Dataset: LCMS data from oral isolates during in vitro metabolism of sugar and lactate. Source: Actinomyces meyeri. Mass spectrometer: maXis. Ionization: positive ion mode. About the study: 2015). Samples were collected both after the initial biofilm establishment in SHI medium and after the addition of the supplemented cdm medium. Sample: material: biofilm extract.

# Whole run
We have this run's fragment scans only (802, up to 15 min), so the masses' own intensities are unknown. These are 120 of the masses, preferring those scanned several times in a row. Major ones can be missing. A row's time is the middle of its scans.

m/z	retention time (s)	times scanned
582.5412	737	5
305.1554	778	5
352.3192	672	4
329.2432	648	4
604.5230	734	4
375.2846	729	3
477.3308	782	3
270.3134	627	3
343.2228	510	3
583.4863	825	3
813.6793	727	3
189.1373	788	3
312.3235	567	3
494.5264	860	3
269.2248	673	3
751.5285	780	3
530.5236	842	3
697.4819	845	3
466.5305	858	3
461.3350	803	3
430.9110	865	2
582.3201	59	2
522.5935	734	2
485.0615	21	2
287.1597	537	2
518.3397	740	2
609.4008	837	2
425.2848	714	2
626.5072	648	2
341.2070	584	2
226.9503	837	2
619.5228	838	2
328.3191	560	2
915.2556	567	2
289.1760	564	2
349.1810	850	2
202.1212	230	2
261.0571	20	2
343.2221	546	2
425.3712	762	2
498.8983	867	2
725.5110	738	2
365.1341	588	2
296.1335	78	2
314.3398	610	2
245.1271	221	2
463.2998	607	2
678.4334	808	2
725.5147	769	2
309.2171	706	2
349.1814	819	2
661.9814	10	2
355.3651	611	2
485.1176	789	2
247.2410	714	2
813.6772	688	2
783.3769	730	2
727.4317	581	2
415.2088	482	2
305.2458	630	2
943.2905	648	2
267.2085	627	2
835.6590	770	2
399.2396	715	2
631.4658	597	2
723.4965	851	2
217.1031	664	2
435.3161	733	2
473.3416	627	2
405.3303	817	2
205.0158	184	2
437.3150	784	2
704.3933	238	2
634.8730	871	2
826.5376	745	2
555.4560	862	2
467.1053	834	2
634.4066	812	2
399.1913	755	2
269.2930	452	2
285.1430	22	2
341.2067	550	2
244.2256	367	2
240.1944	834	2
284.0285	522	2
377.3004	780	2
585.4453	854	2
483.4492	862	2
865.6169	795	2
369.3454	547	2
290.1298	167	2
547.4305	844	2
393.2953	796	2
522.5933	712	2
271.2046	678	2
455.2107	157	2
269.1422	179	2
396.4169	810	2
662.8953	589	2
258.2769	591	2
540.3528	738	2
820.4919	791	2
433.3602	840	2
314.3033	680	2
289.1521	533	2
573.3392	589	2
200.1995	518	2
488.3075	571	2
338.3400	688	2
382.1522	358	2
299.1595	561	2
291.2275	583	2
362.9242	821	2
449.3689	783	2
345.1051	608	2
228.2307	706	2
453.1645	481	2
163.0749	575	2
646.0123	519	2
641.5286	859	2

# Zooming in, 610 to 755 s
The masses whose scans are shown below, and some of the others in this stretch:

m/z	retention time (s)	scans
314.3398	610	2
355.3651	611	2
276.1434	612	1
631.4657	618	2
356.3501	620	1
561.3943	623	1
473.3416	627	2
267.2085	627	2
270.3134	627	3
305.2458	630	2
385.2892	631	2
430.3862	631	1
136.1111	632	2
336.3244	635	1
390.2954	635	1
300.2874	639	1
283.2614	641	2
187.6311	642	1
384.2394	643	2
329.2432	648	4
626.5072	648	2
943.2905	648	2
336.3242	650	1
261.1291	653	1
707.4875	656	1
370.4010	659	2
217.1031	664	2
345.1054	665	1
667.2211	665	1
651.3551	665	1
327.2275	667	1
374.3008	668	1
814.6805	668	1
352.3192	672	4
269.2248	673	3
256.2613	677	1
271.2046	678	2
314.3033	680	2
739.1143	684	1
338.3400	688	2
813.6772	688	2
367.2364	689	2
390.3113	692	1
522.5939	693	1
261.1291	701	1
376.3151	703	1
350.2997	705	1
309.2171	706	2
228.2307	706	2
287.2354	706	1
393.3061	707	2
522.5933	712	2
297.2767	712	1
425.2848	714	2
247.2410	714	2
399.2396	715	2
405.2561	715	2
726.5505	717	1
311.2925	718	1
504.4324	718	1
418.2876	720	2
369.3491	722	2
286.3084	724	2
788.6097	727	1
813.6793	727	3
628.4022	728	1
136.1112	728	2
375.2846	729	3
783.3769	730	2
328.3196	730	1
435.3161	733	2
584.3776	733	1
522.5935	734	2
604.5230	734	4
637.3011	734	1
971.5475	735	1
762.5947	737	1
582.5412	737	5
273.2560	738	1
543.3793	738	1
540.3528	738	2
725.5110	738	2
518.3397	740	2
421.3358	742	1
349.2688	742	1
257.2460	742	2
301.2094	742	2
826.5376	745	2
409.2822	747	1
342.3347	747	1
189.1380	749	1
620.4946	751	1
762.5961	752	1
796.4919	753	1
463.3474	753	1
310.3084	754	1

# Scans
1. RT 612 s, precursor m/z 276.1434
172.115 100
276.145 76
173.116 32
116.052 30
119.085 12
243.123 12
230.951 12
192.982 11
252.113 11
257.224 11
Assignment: Not annotated.

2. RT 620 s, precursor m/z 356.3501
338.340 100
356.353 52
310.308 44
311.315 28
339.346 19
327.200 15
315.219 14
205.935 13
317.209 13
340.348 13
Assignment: Ion formula probably C22H46NO2+. This scan alone may not settle the call.

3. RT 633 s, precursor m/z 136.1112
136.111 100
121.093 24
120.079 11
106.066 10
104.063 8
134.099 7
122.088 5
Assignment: The ion is C9H14N+. This scan alone may not settle the call.

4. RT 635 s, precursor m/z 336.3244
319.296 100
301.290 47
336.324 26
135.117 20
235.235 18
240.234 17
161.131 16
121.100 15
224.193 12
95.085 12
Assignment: Precursor loses NH3 to 319.296. Candidate ion formulas, none certain: C22H42NO+ 0.60. If right, neutral C22H41NO, [M+H]+. Assuming C22H42NO+: peaks explained: 319.296 C22H39O+, 301.290 C22H37+, 240.234 C15H30NO+, 161.131 C12H17+, 135.117 C10H15+, 121.100 C9H13+, 95.085 C7H11+.

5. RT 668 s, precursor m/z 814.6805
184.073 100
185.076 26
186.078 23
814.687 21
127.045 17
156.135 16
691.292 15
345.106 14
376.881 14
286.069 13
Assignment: Ion formula probably C46H93N3O6P+. This scan alone may not settle the call.

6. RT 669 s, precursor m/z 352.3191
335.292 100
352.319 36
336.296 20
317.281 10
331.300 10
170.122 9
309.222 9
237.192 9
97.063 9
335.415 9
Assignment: The ion is C22H42NO2+. This scan alone may not settle the call. (p = 0.91).
Peaks:
97.063: C6H9O+
317.281: C22H37O+ (H2O + NH3 lost)
335.292: C22H39O2+ (NH3 lost)
352.319: precursor

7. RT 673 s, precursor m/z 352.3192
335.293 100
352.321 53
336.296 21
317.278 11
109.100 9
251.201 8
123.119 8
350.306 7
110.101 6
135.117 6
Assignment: The ion is C22H42NO2+. This scan alone may not settle the call. (p = 0.91).
Peaks:
109.100: C8H13+
135.117: C10H15+
251.201: C16H27O2+
335.293: C22H39O2+ (NH3 lost)
352.321: precursor

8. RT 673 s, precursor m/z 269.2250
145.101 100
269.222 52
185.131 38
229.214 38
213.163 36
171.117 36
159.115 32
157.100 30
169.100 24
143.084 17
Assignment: The ion is C20H29+. This scan alone may not settle the call. (p = 0.96).
Peaks:
143.084: C11H11+
145.101: C11H13+
157.100: C12H13+
159.115: C12H15+
169.100: C13H13+
171.117: C13H15+ (C7H14 lost)
185.131: C14H17+ (C6H12 lost)
213.163: C16H21+ (C4H8 lost)

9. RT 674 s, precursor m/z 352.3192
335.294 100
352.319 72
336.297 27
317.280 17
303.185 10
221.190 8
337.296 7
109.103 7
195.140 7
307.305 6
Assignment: The ion is C22H42NO2+. This scan alone may not settle the call. (p = 0.94).
Peaks:
109.103: C8H13+
195.140: C12H19O2+
221.190: C15H25O+
317.280: C22H37O+ (H2O + NH3 lost)
335.294: C22H39O2+ (NH3 lost)
352.319: precursor

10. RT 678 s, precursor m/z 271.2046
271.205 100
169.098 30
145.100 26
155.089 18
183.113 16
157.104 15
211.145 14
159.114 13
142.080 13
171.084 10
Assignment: Ion formula probably C19H27O+. This scan alone may not settle the call.

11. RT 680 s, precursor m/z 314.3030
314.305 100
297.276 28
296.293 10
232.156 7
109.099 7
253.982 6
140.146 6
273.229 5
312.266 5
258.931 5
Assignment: Ion formula probably C19H40NO2+. This scan alone may not settle the call.

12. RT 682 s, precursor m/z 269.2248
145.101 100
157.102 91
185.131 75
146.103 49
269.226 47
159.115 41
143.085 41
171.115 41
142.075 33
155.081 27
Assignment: The ion is C20H29+. This scan alone may not settle the call. (p = 0.90).
Peaks:
143.085: C11H11+
145.101: C11H13+
157.102: C12H13+
159.115: C12H15+
171.115: C13H15+ (C7H14 lost)
185.131: C14H17+ (C6H12 lost)
269.226: precursor

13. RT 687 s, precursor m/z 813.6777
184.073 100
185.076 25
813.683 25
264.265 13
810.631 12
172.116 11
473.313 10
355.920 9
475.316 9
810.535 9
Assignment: C47H94N2O6P+; most likely C47H93N2O6P as [M+H]+. No structure assigned. This scan alone may not settle the call. (p = 0.80).
Peaks:
184.073: C5H15NO4P+
264.265: C18H34N+
473.313: C24H46N2O5P+
475.316: C25H48O6P+
813.683: precursor

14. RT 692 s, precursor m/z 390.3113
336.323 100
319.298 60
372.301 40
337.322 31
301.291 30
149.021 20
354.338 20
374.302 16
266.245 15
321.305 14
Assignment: Precursor loses H2O to 372.301.

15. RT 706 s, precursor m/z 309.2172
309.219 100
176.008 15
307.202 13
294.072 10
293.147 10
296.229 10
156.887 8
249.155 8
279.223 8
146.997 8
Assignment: The ion is C20H30NaO+. This ion alone may not settle the call.

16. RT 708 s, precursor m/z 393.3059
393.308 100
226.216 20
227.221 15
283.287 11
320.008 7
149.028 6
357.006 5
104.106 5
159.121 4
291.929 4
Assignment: Fragments with one fitting formula: 104.106 C5H14NO+. Often a marker: 104.106 (choline); isomers are possible.

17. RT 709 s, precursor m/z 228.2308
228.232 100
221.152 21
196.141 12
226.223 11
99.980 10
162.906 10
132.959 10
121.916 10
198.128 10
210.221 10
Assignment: Ion formula probably C14H30NO+. This scan alone may not settle the call.

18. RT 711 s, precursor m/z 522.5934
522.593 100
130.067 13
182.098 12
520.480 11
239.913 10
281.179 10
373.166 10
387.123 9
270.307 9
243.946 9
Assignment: Ion formula probably C36H76N+. This scan alone may not settle the call.

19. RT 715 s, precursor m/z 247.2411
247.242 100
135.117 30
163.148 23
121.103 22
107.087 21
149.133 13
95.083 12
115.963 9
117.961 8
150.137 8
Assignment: Ion formula probably C18H31+.

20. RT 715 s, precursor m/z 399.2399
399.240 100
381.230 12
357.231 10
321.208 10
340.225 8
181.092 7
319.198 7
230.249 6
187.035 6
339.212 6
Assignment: Ion formula probably C21H35O7+.

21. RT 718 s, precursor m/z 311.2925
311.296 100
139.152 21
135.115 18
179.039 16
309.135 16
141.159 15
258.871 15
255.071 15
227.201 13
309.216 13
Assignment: Ion formula probably C20H39O2+. This scan alone may not settle the call.

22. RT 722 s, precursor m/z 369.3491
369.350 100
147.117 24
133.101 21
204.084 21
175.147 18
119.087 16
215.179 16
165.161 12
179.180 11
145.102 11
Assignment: Ion formula probably C27H45+. This scan alone may not settle the call.

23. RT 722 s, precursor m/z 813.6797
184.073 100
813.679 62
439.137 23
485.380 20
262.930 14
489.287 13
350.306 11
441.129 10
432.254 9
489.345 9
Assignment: Probably SM 42:2;O2, C47H93N2O6P, as [M+H]+. This scan alone may not settle the call. (p = 0.70).
Peaks:
350.306: C22H40NO2+
489.345: C25H50N2O5P+
813.679: precursor

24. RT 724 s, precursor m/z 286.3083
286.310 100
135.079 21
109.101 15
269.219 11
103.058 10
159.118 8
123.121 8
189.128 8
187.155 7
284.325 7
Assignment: Ion formula probably C18H40NO+. This scan alone may not settle the call.

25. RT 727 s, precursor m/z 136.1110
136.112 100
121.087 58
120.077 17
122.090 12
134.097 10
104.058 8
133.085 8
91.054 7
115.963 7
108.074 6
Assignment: The ion is C9H14N+. This scan alone may not settle the call.

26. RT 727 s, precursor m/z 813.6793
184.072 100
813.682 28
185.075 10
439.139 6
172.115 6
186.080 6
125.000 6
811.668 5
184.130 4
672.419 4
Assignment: Probably SM 42:2;O2, C47H93N2O6P, as [M+H]+. This scan alone may not settle the call. (p = 0.70).
Peaks:
125.000: C2H6O4P+
184.072: C5H15NO4P+
813.682: precursor

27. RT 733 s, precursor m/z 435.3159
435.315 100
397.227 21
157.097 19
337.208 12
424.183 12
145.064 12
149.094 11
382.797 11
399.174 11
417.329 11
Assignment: Not annotated.

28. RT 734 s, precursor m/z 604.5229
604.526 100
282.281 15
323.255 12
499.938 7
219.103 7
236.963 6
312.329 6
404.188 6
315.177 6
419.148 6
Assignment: Ion formula probably C36H71NNaO4+. This ion alone may not settle the call.

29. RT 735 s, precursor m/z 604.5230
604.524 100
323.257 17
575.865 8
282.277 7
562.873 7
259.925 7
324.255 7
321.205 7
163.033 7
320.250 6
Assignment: Ion formula probably C36H71NNaO4+. This ion alone may not settle the call.

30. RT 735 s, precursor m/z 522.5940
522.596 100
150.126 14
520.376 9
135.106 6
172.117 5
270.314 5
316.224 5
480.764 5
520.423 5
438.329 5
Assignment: Ion formula probably C36H76N+. This scan alone may not settle the call.

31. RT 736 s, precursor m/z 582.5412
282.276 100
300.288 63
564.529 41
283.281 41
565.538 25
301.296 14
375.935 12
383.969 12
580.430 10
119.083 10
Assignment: The ion is C36H72NO4+. This scan alone may not settle the call. (p = 0.95).
Peaks:
282.276: C18H36NO+
300.288: C18H38NO2+
564.529: C36H70NO3+ (H2O lost)

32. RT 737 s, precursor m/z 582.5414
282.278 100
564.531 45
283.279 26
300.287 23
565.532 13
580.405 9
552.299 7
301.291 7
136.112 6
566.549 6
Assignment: A weak lead: Cer 36:1;O3, C36H71NO4, [M+H]+. This scan alone may not settle the call. (p = 0.70).
Peaks:
136.112: C9H14N+
282.278: C18H36NO+
300.287: C18H38NO2+
564.531: C36H70NO3+ (H2O lost)

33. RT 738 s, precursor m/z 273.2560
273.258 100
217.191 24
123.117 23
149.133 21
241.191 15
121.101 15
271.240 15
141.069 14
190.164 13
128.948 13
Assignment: The ion is C20H33+. This scan alone may not settle the call.

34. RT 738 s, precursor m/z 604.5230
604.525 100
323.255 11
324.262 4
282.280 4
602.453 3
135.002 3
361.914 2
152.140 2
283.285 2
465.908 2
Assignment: Appears at about the same time as scan 32, and the two masses fit one molecule, C36H71NO4, as [M+H]+ there and [M+Na]+ here. The ion is then C36H71NNaO4+.

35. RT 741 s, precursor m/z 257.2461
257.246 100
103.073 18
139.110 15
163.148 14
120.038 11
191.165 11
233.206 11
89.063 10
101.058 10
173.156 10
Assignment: The ion is C16H33O2+. This scan alone may not settle the call.

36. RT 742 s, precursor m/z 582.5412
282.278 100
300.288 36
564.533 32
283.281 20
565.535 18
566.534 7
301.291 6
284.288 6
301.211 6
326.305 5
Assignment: C36H72NO4+; most likely C36H71NO4 as [M+H]+. No structure assigned. (p = 0.95).
Peaks:
282.278: C18H36NO+
300.288: C18H38NO2+
326.305: C20H40NO2+
564.533: C36H70NO3+ (H2O lost)

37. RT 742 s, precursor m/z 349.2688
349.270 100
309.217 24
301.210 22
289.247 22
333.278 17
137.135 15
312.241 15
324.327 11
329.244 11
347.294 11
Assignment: Precursor loses C2H4O2 to 289.247.

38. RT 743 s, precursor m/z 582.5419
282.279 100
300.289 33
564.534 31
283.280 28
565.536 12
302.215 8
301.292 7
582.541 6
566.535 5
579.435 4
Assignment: C36H72NO4+; most likely C36H71NO4 as [M+H]+. No structure assigned. (p = 0.95).
Peaks:
282.279: C18H36NO+
300.289: C18H38NO2+
564.534: C36H70NO3+ (H2O lost)
582.541: precursor

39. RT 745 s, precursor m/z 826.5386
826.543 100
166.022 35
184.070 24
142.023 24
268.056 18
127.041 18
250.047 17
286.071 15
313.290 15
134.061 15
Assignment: PC 40:10, C48H76NO8P, [M+H]+; phosphatidylcholine by its class-specific fragments. Sum composition; the individual chains are not resolved.
Peaks:
134.061: C8H8NO+
268.056: C8H15NO7P+
313.290: C23H37+
826.543: precursor

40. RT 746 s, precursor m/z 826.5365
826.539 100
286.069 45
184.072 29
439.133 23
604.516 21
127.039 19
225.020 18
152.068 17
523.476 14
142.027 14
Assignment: Lipid: PC 40:10 (C48H76NO8P, [M+H]+).
Peaks:
127.039: C6H7O3+
184.072: C5H15NO4P+
523.476: C33H63O4+
826.539: precursor

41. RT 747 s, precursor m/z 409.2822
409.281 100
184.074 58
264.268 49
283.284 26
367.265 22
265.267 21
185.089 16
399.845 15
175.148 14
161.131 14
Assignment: Not annotated.

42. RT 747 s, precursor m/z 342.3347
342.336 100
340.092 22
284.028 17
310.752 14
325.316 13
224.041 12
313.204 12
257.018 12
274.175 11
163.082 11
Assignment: Ion formula probably C21H44NO2+. This scan alone may not settle the call.

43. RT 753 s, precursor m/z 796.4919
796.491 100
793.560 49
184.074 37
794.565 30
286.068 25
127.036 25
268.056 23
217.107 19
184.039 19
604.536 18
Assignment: Level 3: PC 38:11 | C46H70NO8P | [M+H]+.
Peaks:
184.039: C11H6NO2+
217.107: C10H17O5+
268.056: C8H15NO7P+
796.491: precursor

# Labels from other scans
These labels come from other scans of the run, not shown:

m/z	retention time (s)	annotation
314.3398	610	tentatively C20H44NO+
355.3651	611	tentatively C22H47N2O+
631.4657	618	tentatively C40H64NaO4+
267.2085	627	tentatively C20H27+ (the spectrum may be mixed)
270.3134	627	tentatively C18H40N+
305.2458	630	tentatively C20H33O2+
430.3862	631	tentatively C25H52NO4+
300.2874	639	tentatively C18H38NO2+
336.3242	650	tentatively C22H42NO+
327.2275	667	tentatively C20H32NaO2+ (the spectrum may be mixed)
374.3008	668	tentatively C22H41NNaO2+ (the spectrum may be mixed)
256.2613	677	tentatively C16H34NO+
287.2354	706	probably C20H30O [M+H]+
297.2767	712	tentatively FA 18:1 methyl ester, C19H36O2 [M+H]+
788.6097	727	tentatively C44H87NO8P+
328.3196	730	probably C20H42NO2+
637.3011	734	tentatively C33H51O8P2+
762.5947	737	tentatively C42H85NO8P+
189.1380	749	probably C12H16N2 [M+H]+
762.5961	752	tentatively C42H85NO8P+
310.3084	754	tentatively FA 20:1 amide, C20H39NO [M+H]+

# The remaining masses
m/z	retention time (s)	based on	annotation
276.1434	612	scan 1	no label
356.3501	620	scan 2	tentatively C22H46NO2+
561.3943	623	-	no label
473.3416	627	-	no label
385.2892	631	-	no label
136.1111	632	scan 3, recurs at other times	probably C9H14N+ (perhaps background, or a peak's tail)
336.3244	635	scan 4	no label
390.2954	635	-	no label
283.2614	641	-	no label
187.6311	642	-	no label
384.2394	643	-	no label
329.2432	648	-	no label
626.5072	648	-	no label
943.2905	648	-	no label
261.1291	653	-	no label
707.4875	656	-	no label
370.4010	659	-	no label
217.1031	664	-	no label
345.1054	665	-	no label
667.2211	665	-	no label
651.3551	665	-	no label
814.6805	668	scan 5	tentatively C46H93N3O6P+
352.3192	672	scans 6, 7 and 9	probably C22H42NO2+
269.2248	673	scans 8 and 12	probably C20H29+
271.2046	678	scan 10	tentatively C19H27O+
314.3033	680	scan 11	tentatively C19H40NO2+
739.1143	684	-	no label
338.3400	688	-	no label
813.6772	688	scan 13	probably C47H93N2O6P [M+H]+
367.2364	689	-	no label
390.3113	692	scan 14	no label
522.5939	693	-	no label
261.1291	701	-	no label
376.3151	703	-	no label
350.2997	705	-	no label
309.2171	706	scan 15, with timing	probably [M+Na]+ of the molecule that gives 287.2354 (C20H30O)
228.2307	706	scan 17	tentatively C14H30NO+
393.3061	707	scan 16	no label
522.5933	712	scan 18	tentatively C36H76N+
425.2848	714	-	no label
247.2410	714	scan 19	tentatively C18H31+
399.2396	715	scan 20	tentatively C21H35O7+
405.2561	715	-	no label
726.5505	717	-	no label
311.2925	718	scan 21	tentatively C20H39O2+
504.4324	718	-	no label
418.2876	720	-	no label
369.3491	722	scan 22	tentatively C27H45+
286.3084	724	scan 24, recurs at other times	tentatively C18H40NO+ (perhaps background, or a peak's tail)
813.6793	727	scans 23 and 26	likely SM 42:2;O2, C47H93N2O6P [M+H]+
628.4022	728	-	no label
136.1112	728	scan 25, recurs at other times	probably C9H14N+ (perhaps background, or a peak's tail)
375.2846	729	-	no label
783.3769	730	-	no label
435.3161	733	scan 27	no label
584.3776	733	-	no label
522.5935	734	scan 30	tentatively C36H76N+
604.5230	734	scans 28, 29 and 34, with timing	probably [M+Na]+ of the molecule that gives 582.5412 (tentatively Cer 36:1;O3)
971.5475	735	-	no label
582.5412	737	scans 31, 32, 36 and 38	tentatively Cer 36:1;O3, C36H71NO4 [M+H]+
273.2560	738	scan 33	probably C20H33+
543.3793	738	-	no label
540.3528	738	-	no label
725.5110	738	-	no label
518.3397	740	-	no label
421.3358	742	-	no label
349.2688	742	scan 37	no label
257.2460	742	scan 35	probably C16H33O2+
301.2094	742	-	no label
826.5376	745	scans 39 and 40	PC 40:10, C48H76NO8P [M+H]+
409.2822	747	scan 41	no label
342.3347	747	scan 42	tentatively C21H44NO2+
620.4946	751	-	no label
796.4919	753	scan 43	PC 38:11, C46H70NO8P [M+H]+
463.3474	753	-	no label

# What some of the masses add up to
- At 706 s, 2 masses probably come from one molecule, C20H30O: 287.2354 [M+H]+ and 309.2171 [M+Na]+.
- At 737 s, 2 masses probably come from one molecule, tentatively Cer 36:1;O3 (C36H71NO4): 582.5412 [M+H]+ and 604.5230 [M+Na]+.